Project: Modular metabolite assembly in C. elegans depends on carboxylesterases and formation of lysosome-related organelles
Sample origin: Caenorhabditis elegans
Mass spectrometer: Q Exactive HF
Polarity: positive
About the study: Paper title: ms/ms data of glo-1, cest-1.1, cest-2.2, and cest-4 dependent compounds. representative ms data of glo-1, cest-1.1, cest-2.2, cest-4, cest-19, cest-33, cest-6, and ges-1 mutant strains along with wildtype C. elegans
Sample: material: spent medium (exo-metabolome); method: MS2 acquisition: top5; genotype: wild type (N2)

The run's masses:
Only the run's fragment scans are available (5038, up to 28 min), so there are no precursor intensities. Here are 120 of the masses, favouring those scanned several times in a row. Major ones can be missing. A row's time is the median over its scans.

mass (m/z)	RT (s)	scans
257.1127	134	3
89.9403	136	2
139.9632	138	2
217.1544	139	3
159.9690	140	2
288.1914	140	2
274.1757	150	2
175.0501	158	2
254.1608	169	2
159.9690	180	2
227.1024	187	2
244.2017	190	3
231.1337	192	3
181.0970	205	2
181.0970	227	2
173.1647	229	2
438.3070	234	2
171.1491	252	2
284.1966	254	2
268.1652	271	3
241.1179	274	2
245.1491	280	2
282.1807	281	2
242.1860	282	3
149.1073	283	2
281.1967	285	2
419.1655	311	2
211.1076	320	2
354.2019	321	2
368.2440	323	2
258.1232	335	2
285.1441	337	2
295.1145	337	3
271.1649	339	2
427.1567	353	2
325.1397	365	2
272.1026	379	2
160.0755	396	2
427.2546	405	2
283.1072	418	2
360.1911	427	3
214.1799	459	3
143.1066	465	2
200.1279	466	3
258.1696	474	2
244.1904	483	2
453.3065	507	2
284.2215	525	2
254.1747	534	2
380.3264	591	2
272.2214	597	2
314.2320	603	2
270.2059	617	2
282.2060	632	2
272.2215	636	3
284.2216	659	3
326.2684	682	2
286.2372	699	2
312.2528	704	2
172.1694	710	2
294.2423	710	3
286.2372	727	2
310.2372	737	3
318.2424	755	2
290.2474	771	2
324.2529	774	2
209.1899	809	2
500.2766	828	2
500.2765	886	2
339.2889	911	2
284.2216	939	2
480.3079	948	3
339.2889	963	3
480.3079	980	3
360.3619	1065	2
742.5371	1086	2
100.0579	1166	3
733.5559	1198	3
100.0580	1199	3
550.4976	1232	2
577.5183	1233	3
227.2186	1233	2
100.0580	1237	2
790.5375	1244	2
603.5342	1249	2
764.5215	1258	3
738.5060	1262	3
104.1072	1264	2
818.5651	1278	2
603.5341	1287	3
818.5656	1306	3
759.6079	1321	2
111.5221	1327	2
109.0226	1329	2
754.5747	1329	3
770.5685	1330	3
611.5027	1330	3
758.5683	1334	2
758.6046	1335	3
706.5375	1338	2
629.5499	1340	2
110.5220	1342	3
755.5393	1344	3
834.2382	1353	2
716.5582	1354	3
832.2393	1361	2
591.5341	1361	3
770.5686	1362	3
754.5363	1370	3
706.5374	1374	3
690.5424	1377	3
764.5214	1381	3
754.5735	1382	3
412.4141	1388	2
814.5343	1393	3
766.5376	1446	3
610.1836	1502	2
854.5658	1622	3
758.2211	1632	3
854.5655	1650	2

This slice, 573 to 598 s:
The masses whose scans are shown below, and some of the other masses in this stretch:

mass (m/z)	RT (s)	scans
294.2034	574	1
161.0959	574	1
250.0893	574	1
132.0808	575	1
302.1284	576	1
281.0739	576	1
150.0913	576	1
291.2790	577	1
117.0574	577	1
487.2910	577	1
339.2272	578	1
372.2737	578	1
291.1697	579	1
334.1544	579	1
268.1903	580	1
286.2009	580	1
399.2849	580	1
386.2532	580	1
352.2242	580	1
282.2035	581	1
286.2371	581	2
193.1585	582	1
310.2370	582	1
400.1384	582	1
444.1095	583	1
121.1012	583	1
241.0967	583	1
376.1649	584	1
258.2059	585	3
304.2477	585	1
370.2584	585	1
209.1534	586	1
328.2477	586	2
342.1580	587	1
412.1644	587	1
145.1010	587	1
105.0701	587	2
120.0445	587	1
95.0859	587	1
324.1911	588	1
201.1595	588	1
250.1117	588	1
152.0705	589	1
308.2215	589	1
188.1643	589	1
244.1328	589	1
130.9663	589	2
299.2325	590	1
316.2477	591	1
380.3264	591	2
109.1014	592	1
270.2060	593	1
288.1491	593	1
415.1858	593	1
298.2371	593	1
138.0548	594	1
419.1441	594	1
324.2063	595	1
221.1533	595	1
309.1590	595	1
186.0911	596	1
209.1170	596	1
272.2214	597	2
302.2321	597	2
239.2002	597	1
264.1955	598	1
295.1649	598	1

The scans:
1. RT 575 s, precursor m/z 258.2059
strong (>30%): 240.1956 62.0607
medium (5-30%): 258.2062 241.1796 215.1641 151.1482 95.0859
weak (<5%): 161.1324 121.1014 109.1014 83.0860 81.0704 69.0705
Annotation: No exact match. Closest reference: N-lauroylethanolamine, CCCCCCCCCCCC(=O)NCCO ([M+H]+ 244.2271), shifted by +13.9793 (+O -H2). Likely C14H27NO3, observed as [M+H]+. The formula is firmer than the structure.
Assigned peaks:
- 258.2062 C14H28NO3+ (precursor)
- 241.1796 C14H25O3+ loss of NH3
- 240.1956 C14H26NO2+ loss of H2O
- 109.1014 C8H13+ loss of C6H15NO3
- 95.0859 C7H11+ loss of C7H17NO3
- 83.0860 C6H11+ loss of C8H17NO3
- 81.0704 C6H9+ loss of C8H19NO3
- 69.0705 C5H9+ loss of C9H19NO3
- 62.0607 C2H8NO+ loss of C12H20O2

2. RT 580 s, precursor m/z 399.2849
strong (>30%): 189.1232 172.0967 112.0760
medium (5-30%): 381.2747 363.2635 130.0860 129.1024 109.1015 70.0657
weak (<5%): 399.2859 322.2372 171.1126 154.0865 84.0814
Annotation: C21H39N2O5+; most likely C21H38N2O5 as [M+H]+. No structure assigned.
Assigned peaks:
- 399.2859 C21H39N2O5+ (precursor)
- 381.2747 C21H37N2O4+ loss of H2O
- 189.1232 C8H17N2O3+
- 172.0967 C8H14NO3+
- 130.0860 C6H12NO2+
- 129.1024 C6H13N2O+
- 112.0760 C6H10NO+
- 109.1015 C8H13+
- 70.0657 C4H8N+

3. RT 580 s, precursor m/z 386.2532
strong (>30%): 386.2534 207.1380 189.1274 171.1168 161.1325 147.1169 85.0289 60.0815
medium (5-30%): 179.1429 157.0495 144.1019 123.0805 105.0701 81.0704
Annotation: CAR 13:2;O2, C20H35NO6, [M+H]+; acylcarnitine by its class-specific fragments. Only the carbons, unsaturation and extra oxygens of the chain are known.
Assigned peaks:
- 386.2534 C20H36NO6+ (precursor)
- 207.1380 C13H19O2+ loss of C7H17NO4
- 189.1274 C13H17O+
- 179.1429 C12H19O+
- 171.1168 C13H15+
- 161.1325 C12H17+
- 157.0495 C7H9O4+
- 147.1169 C11H15+
- 144.1019 C7H14NO2+
- 123.0805 C8H11O+
- 105.0701 C8H9+
- 85.0289 C4H5O2+
- 81.0704 C6H9+
- 60.0815 C3H10N+

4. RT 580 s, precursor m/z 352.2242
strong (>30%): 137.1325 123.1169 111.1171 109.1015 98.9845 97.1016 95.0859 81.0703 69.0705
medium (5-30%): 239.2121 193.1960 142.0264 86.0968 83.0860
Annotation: By mass alone: 137.1325 C10H17+, 123.1169 C9H15+, 111.1171 C8H15+, 109.1015 C8H13+, 97.1016 C7H13+, 95.0859 C7H11+, 86.0968 C5H12N+, 83.0860 C6H11+, 81.0703 C6H9+, 69.0705 C5H9+. Often a marker: 86.0968 (leucine or isoleucine immonium); isomers are possible. Formula candidates: C16H35NO5P+, score 0.39. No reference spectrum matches.

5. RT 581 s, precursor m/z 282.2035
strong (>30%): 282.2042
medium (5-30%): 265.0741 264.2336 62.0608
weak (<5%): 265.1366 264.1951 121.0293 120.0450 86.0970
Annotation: Neutral losses: H2O to 264.1951. By mass alone: 86.0970 C5H12N+. Often a marker: 86.0970 (leucine or isoleucine immonium); isomers are possible. Formula: undetermined. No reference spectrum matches.

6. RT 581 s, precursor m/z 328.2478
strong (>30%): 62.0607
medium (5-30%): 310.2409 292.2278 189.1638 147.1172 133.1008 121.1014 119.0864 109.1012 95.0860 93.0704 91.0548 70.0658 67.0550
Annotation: A weak lead: NAE 16:2;O2, C18H33NO4, [M+H]+.
Assigned peaks:
- 292.2278 C18H30NO2+ loss of 2 H2O
- 147.1172 C11H15+
- 133.1008 C10H13+
- 121.1014 C9H13+
- 119.0864 C9H11+
- 109.1012 C8H13+
- 95.0860 C7H11+
- 93.0704 C7H9+
- 91.0548 C7H7+
- 70.0658 C4H8N+
- 67.0550 C5H7+
- 62.0607 C2H8NO+

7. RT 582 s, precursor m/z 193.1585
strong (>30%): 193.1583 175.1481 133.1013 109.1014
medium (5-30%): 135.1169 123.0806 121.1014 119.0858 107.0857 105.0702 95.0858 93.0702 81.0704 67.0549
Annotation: The ion is C13H21O+.
Assigned peaks:
- 193.1583 C13H21O+ (precursor)
- 175.1481 C13H19+ loss of H2O
- 135.1169 C10H15+ loss of C3H6O
- 133.1013 C10H13+ loss of C3H8O
- 123.0806 C8H11O+ loss of C5H10
- 121.1014 C9H13+ loss of C4H8O
- 119.0858 C9H11+ loss of C4H10O
- 109.1014 C8H13+ loss of C5H8O
- 107.0857 C8H11+ loss of C5H10O
- 105.0702 C8H9+ loss of C5H12O
- 95.0858 C7H11+ loss of C6H10O
- 93.0702 C7H9+ loss of C6H12O
- 81.0704 C6H9+ loss of C7H12O
- 67.0549 C5H7+ loss of C8H14O

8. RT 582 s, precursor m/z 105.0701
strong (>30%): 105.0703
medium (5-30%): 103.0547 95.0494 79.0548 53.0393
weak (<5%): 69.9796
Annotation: The ion is C8H9+.
Assigned peaks:
- 105.0703 C8H9+ (precursor)
- 79.0548 C6H7+ loss of C2H2
- 53.0393 C4H5+ loss of C4H4

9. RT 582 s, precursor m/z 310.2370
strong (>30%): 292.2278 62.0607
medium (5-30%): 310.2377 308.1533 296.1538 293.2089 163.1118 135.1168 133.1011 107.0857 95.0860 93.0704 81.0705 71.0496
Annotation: Comes out with scan 6, and together they fit one molecule, C18H33NO4, as [M+H]+ there and [M+H-H2O]+ here. So this ion is probably C18H32NO3+.
Assigned peaks:
- 310.2377 C18H32NO3+ (precursor)
- 292.2278 C18H30NO2+ loss of H2O
- 163.1118 C11H15O+ loss of C7H17NO2
- 135.1168 C10H15+ loss of C8H17NO3
- 133.1011 C10H13+ loss of C8H19NO3
- 107.0857 C8H11+
- 95.0860 C7H11+
- 93.0704 C7H9+
- 81.0705 C6H9+
- 71.0496 C4H7O+
- 62.0607 C2H8NO+

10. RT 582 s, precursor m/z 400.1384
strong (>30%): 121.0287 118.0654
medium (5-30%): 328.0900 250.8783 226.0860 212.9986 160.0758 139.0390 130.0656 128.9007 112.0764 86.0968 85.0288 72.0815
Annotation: Formula C21H21NO7 ([M+H]+), rings plus double bonds: 12. No structure assigned.
Assigned peaks:
- 226.0860 C14H12NO2+ loss of C7H10O5
- 160.0758 C10H10NO+
- 139.0390 C7H7O3+
- 130.0656 C9H8N+
- 121.0287 C7H5O2+
- 118.0654 C8H8N+
- 112.0764 C6H10NO+
- 86.0968 C5H12N+
- 85.0288 C4H5O2+
- 72.0815 C4H10N+

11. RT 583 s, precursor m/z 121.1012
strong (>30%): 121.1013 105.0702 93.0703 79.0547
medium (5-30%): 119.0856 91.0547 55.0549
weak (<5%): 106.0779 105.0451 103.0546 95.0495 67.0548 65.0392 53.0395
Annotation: The ion is C9H13+.
Assigned peaks:
- 121.1013 C9H13+ (precursor)
- 105.0702 C8H9+ loss of CH4
- 93.0703 C7H9+ loss of C2H4
- 91.0547 C7H7+ loss of C2H6
- 79.0547 C6H7+ loss of C3H6
- 55.0549 C4H7+ loss of C5H6

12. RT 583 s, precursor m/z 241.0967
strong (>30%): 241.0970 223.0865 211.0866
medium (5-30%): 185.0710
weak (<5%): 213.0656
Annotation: C14H13N2O2+; most likely C14H12N2O2 as [M+H]+. No structure assigned.
Assigned peaks:
- 241.0970 C14H13N2O2+ (precursor)
- 223.0865 C14H11N2O+ loss of H2O
- 213.0656 C12H9N2O2+ loss of C2H4
- 211.0866 C13H11N2O+ loss of CH2O
- 185.0710 C11H9N2O+ loss of C3H4O
Structure candidates for C14H12N2O2 [M+H]+, most likely first:
- 3-hydroxy-1-(9H-pyrido[3,4-b]indol-1-yl)propan-1-one, O=C(CCO)c1nccc2c1[nH]c1ccccc12 (in silico), p=0.21
- other, p=0.79

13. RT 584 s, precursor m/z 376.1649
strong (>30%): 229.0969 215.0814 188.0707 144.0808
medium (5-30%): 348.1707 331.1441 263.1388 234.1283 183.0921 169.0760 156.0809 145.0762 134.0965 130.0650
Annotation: C22H22N3O3+; most likely C22H21N3O3 as [M+H]+. No structure assigned.
Assigned peaks:
- 348.1707 C21H22N3O2+ loss of CO
- 331.1441 C21H19N2O2+ loss of CH3NO
- 234.1283 C17H16N+ loss of C5H6N2O3
- 229.0969 C13H13N2O2+ loss of C9H9NO
- 215.0814 C12H11N2O2+ loss of C10H11NO
- 188.0707 C11H10NO2+ loss of C11H12N2O
- 183.0921 C12H11N2+ loss of C10H11NO3
- 169.0760 C11H9N2+
- 156.0809 C11H10N+
- 145.0762 C9H9N2+
- 144.0808 C10H10N+
- 134.0965 C9H12N+
- 130.0650 C9H8N+
Structure candidates for C22H21N3O3 [M+H]+, most likely first:
- O=C(CCc1c[nH]c2ccccc12)NC(Cc1c[nH]c2ccccc12)C(=O)O, p=0.15
- O=C(O)C1Cc2c([nH]c3ccccc23)C2CNC(Cc3ccccc3)C(=O)N12 (in silico), p=0.13
- other, p=0.72

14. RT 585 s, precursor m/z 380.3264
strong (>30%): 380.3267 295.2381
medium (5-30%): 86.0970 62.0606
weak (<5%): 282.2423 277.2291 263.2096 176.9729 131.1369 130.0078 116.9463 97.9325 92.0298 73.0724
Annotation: C22H42N3O2+; most likely C22H41N3O2 as [M+H]+. No structure assigned.
Assigned peaks:
- 380.3267 C22H42N3O2+ (precursor)
- 295.2381 C17H31N2O2+ loss of C5H11N
- 277.2291 C17H29N2O+ loss of C5H13NO
- 86.0970 C5H12N+
- 62.0606 C2H8NO+
Structure candidates for C22H41N3O2 [M+H]+, most likely first:
- C=C(C)C(=O)NCCCCCCCCCCC(=O)NCCN1CCCCC1, p=0.17
- other, p=0.83

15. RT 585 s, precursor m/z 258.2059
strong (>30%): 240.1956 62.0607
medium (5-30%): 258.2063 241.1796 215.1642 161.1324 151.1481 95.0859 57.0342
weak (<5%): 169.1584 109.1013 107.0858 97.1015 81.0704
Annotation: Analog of N-lauroylethanolamine (CCCCCCCCCCCC(=O)NCCO); mass difference +13.9793, +O -H2. So [M+H]+ of C14H27NO3. Treat the relationship as a lead only.
Assigned peaks:
- 258.2063 C14H28NO3+ (precursor)
- 241.1796 C14H25O3+ loss of NH3
- 240.1956 C14H26NO2+ loss of H2O
- 109.1013 C8H13+ loss of C6H15NO3
- 97.1015 C7H13+ loss of C7H15NO3
- 95.0859 C7H11+ loss of C7H17NO3
- 81.0704 C6H9+ loss of C8H19NO3
- 62.0607 C2H8NO+ loss of C12H20O2

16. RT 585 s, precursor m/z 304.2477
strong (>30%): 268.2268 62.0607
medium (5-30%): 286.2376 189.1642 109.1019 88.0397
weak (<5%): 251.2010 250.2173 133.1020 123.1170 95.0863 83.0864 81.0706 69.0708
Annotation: C16H34NO4+; most likely C16H33NO4 as [M+H]+. No structure assigned.
Assigned peaks:
- 286.2376 C16H32NO3+ loss of H2O
- 251.2010 C16H27O2+ loss of 2 H2O + NH3
- 189.1642 C14H21+
- 123.1170 C9H15+
- 109.1019 C8H13+
- 95.0863 C7H11+
- 88.0397 C3H6NO2+
- 69.0708 C5H9+
- 62.0607 C2H8NO+

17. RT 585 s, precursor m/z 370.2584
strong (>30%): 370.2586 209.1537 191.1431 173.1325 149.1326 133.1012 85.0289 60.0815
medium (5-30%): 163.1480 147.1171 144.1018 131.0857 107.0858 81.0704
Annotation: Fragments are those of a acylcarnitine. Mass fits CAR 13:2;O, C20H35NO5, as [M+H]+.
Assigned peaks:
- 370.2586 C20H36NO5+ (precursor)
- 209.1537 C13H21O2+ loss of C7H15NO3
- 191.1431 C13H19O+ loss of C7H17NO4
- 173.1325 C13H17+
- 163.1480 C12H19+
- 149.1326 C11H17+
- 147.1171 C11H15+
- 144.1018 C7H14NO2+
- 133.1012 C10H13+
- 131.0857 C10H11+
- 107.0858 C8H11+
- 85.0289 C4H5O2+
- 81.0704 C6H9+
- 60.0815 C3H10N+

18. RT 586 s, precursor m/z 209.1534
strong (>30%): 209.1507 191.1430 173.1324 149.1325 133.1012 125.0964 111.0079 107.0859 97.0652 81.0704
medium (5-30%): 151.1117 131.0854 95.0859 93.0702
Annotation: The ion is C13H21O2+.
Assigned peaks:
- 191.1430 C13H19O+ loss of H2O
- 173.1324 C13H17+ loss of 2 H2O
- 151.1117 C10H15O+ loss of C3H6O
- 149.1325 C11H17+ loss of C2H4O2
- 133.1012 C10H13+ loss of C3H8O2
- 131.0854 C10H11+
- 125.0964 C8H13O+ loss of C5H8O
- 107.0859 C8H11+ loss of C5H10O2
- 97.0652 C6H9O+ loss of C7H12O
- 95.0859 C7H11+ loss of C6H10O2
- 93.0702 C7H9+ loss of C6H12O2
- 81.0704 C6H9+ loss of C7H12O2

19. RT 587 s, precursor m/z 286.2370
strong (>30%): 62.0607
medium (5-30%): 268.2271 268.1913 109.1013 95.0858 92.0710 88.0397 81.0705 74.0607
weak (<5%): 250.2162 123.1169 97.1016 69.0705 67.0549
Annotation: C16H32NO3+; most likely C16H31NO3 as [M+H]+. No structure assigned. Likely class: Organonitrogen compounds.
Assigned peaks:
- 268.2271 C16H30NO2+ loss of H2O
- 109.1013 C8H13+ loss of C8H19NO3
- 95.0858 C7H11+ loss of C9H21NO3
- 92.0710 C3H10NO2+ loss of C13H22O
- 88.0397 C3H6NO2+ loss of C13H26O
- 81.0705 C6H9+
- 74.0607 C3H8NO+
- 69.0705 C5H9+
- 67.0549 C5H7+
- 62.0607 C2H8NO+

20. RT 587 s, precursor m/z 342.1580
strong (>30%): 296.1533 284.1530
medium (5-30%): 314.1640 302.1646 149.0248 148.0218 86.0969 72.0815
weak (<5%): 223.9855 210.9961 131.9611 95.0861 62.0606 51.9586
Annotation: Neutral losses: CO to 314.1640, CH2O2 to 296.1533. Formula candidates: C13H28NO7S+, score 0.62; C16H25ClN3O3+, score 0.18. If right, neutral C13H27NO7S, [M+H]+. If C13H28NO7S+: assigned product ions: 314.1640 C12H28NO6S+, 296.1533 C12H26NO5S+, 284.1530 C11H26NO5S+, 148.0218 C8H6NS+, 95.0861 C7H11+, 86.0969 C5H12N+, 72.0815 C4H10N+. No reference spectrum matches.

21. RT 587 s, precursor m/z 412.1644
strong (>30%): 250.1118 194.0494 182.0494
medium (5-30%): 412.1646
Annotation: C17H26N5O5S+; most likely C17H25N5O5S as [M+H]+. No structure assigned. Likely class: Purine nucleosides.
Assigned peaks:
- 412.1646 C17H26N5O5S+ (precursor)
- 250.1118 C10H20NO4S+ loss of C7H6N4O
Structure candidates for C17H25N5O5S [M+H]+, most likely first:
- CSc1nc(NCC=C(C)C)c2ncn(C3OC(CO)C(O)C(O)C3O)c2n1 (in silico), p=0.21
- other, p=0.79

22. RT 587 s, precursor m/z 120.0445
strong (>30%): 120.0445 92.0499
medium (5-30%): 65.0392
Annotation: Likely 2-Aminobenzoic acid, Nc1ccccc1C(=O)O or a close isomer (C7H7NO2, [M+H-H2O]+).
Assigned peaks:
- 120.0445 C7H6NO+ (precursor)
- 92.0499 C6H6N+ loss of CO
- 65.0392 C5H5+ loss of C2HNO
Structure candidates for C7H7NO2 [M+H-H2O]+, most likely first:
- 2-Aminobenzoic acid, Nc1ccccc1C(=O)O, p=0.23
- other, p=0.77

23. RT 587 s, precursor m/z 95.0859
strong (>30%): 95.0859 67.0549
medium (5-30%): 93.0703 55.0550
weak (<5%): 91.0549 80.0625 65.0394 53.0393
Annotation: The ion is C7H11+.
Assigned peaks:
- 95.0859 C7H11+ (precursor)
- 67.0549 C5H7+ loss of C2H4
- 65.0394 C5H5+ loss of C2H6
- 55.0550 C4H7+ loss of C3H4
- 53.0393 C4H5+ loss of C3H6
Structure candidates for C7H12O [M+H-H2O]+, most likely first:
- 2E,4Z-Heptadien-1-ol, CCC=CC=CCO, p=0.13
- other, p=0.87

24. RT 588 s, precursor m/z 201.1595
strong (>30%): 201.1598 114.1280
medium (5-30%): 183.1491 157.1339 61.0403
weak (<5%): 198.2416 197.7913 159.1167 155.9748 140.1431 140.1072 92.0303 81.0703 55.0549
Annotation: C10H21N2O2+; most likely C10H20N2O2 as [M+H]+. No structure assigned.
Assigned peaks:
- 201.1598 C10H21N2O2+ (precursor)
- 183.1491 C10H19N2O+ loss of H2O
- 157.1339 C8H17N2O+ loss of C2H4O
- 140.1431 C9H18N+ loss of CH3NO2
- 140.1072 C8H14NO+ loss of C2H7NO
- 114.1280 C7H16N+ loss of C3H5NO2
- 81.0703 C6H9+ loss of C4H12N2O2
- 55.0549 C4H7+ loss of C6H14N2O2

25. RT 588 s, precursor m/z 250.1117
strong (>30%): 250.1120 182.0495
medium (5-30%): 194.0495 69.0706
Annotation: C11H16N5S+; most likely C11H15N5S as [M+H]+. No structure assigned.
Assigned peaks:
- 250.1120 C11H16N5S+ (precursor)
- 194.0495 C7H8N5S+ loss of C4H8
- 182.0495 C6H8N5S+ loss of C5H8
- 69.0706 C5H9+ loss of C6H7N5S
Structure candidates for C11H15N5S [M+H]+, most likely first:
- N-(3-methylbut-2-enyl)-2-methylsulfanyl-7H-purin-6-amine, CSc1nc(NCC=C(C)C)c2[nH]cnc2n1, p=0.37
- other, p=0.63

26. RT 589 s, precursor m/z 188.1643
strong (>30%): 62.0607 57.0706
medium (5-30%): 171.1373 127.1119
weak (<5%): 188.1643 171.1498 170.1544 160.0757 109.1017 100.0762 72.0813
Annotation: [M+H]+ of C10H21NO2; best candidate, uncertain: NAE 8:0, CCCCCCCC(=O)NCCO. Likely class: Organonitrogen compounds.
Assigned peaks:
- 188.1643 C10H22NO2+ (precursor)
- 170.1544 C10H20NO+ loss of H2O
- 127.1119 C8H15O+ loss of C2H7NO
- 109.1017 C8H13+
- 62.0607 C2H8NO+ loss of C8H14O
- 57.0706 C4H9+ loss of C6H13NO2
Structure candidates for C10H21NO2 [M+H]+, most likely first:
- NAE 8:0, CCCCCCCC(=O)NCCO, p=0.68
- other, p=0.32

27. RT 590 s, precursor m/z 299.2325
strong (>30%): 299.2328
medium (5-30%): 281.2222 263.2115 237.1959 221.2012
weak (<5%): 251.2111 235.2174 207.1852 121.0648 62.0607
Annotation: Tentative composition C16H31N2O3+.
Assigned peaks:
- 299.2328 C16H31N2O3+ (precursor)
- 281.2222 C16H29N2O2+ loss of H2O
- 237.1959 C14H25N2O+ loss of C2H6O2
- 235.2174 C15H27N2+ loss of CH2O2 + H2O
- 221.2012 C14H25N2+ loss of C2H6O3
- 62.0607 C2H8NO+

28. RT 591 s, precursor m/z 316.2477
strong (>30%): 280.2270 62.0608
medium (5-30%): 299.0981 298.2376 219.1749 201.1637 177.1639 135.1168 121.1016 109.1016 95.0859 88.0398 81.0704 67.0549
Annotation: The ion is C17H34NO4+.
Assigned peaks:
- 298.2376 C17H32NO3+ loss of H2O
- 280.2270 C17H30NO2+ loss of 2 H2O
- 219.1749 C15H23O+
- 201.1637 C15H21+
- 135.1168 C10H15+
- 121.1016 C9H13+
- 109.1016 C8H13+
- 95.0859 C7H11+
- 88.0398 C3H6NO2+
- 81.0704 C6H9+
- 67.0549 C5H7+
- 62.0608 C2H8NO+

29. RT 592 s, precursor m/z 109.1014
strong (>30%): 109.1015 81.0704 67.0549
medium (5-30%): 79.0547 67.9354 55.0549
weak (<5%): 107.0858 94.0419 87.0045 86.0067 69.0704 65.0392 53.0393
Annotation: The ion is C8H13+.
Assigned peaks:
- 109.1015 C8H13+ (precursor)
- 81.0704 C6H9+ loss of C2H4
- 79.0547 C6H7+ loss of C2H6
- 69.0704 C5H9+ loss of C3H4
- 67.0549 C5H7+ loss of C3H6
- 55.0549 C4H7+ loss of C4H6

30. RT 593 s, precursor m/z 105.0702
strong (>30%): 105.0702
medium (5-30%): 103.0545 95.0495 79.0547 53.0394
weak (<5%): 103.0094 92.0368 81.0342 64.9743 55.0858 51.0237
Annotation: The ion is C8H9+.

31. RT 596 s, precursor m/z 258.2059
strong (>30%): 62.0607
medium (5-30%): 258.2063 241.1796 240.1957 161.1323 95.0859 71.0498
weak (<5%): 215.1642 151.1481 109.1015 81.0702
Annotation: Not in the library, but it fragments like N-lauroylethanolamine (CCCCCCCCCCCC(=O)NCCO) offset by +13.9793 = +O -H2. Formula C14H27NO3, [M+H]+. Most simply CH2 oxidized to a carbonyl, position undetermined. Treat the relationship as a lead only.
Assigned peaks:
- 258.2063 C14H28NO3+ (precursor)
- 241.1796 C14H25O3+ loss of NH3
- 240.1957 C14H26NO2+ loss of H2O
- 109.1015 C8H13+ loss of C6H15NO3
- 95.0859 C7H11+ loss of C7H17NO3
- 81.0702 C6H9+ loss of C8H19NO3
- 71.0498 C4H7O+ loss of C10H21NO2
- 62.0607 C2H8NO+ loss of C12H20O2

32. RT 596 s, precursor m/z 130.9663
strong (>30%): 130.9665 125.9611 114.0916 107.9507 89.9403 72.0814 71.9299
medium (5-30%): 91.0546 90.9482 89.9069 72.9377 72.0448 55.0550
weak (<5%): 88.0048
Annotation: Reads as iron adduct ion (FeC2H5NO2+).

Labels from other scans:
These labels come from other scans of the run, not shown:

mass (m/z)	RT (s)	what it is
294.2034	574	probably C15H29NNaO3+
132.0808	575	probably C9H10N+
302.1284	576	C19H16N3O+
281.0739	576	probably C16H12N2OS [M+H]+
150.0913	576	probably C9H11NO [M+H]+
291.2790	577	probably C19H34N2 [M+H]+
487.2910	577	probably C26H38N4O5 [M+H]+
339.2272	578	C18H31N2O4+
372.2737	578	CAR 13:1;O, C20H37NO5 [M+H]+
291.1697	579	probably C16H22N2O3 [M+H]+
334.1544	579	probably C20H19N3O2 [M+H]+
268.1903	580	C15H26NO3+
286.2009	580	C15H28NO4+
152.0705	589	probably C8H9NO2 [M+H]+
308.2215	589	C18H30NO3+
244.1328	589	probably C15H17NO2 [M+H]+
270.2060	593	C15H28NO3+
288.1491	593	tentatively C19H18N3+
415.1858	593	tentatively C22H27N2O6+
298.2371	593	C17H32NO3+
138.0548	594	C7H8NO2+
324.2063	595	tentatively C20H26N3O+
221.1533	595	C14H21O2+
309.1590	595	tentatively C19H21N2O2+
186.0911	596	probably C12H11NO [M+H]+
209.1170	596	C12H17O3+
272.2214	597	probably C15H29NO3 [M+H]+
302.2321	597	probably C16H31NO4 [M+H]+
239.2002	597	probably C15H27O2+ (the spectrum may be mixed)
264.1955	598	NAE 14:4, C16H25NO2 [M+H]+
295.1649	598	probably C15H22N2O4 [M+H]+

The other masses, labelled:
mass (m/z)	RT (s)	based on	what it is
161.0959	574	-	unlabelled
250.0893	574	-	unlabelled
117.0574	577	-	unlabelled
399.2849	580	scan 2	probably C21H38N2O5 [M+H]+
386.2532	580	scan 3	CAR 13:2;O2, C20H35NO6 [M+H]+
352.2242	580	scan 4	unlabelled
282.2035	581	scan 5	unlabelled
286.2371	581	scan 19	probably C16H31NO3 [M+H]+
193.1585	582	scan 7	C13H21O+
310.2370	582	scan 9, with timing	probably [M+H-H2O]+ of the molecule that gives 328.2477 (tentatively NAE 16:2;O2)
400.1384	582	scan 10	probably C21H21NO7 [M+H]+
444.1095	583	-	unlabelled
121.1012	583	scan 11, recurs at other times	C9H13+ (perhaps background, or a peak's tail)
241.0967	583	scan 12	probably C14H12N2O2 [M+H]+
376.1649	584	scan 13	probably C22H21N3O3 [M+H]+
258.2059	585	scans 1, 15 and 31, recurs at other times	probably C14H27NO3 [M+H]+ (perhaps background, or a peak's tail)
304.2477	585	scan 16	probably C16H33NO4 [M+H]+
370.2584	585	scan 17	CAR 13:2;O, C20H35NO5 [M+H]+
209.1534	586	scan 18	C13H21O2+
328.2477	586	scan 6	tentatively NAE 16:2;O2, C18H33NO4 [M+H]+
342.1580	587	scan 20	unlabelled
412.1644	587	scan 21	probably C17H25N5O5S [M+H]+
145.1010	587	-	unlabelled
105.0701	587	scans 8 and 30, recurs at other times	C8H9+ (perhaps background, or a peak's tail)
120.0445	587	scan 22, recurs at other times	likely 2-Aminobenzoic acid or an isomer, C7H7NO2 [M+H-H2O]+ (perhaps background, or a peak's tail)
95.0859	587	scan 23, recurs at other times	C7H11+ (perhaps background, or a peak's tail)
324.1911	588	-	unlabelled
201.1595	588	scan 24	probably C10H20N2O2 [M+H]+
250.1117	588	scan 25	probably C11H15N5S [M+H]+
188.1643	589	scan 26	tentatively NAE 8:0, C10H21NO2 [M+H]+
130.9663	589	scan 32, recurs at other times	probably an iron adduct ion (perhaps background, or a peak's tail)
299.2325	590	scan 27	tentatively C16H31N2O3+
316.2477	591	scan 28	C17H34NO4+
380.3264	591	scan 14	probably C22H41N3O2 [M+H]+
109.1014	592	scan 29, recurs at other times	C8H13+ (perhaps background, or a peak's tail)
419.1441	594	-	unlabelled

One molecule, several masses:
- At 586 s, 2 masses probably come from one molecule, tentatively NAE 16:2;O2 (C18H33NO4): 328.2477 [M+H]+ and 310.2370 [M+H-H2O]+.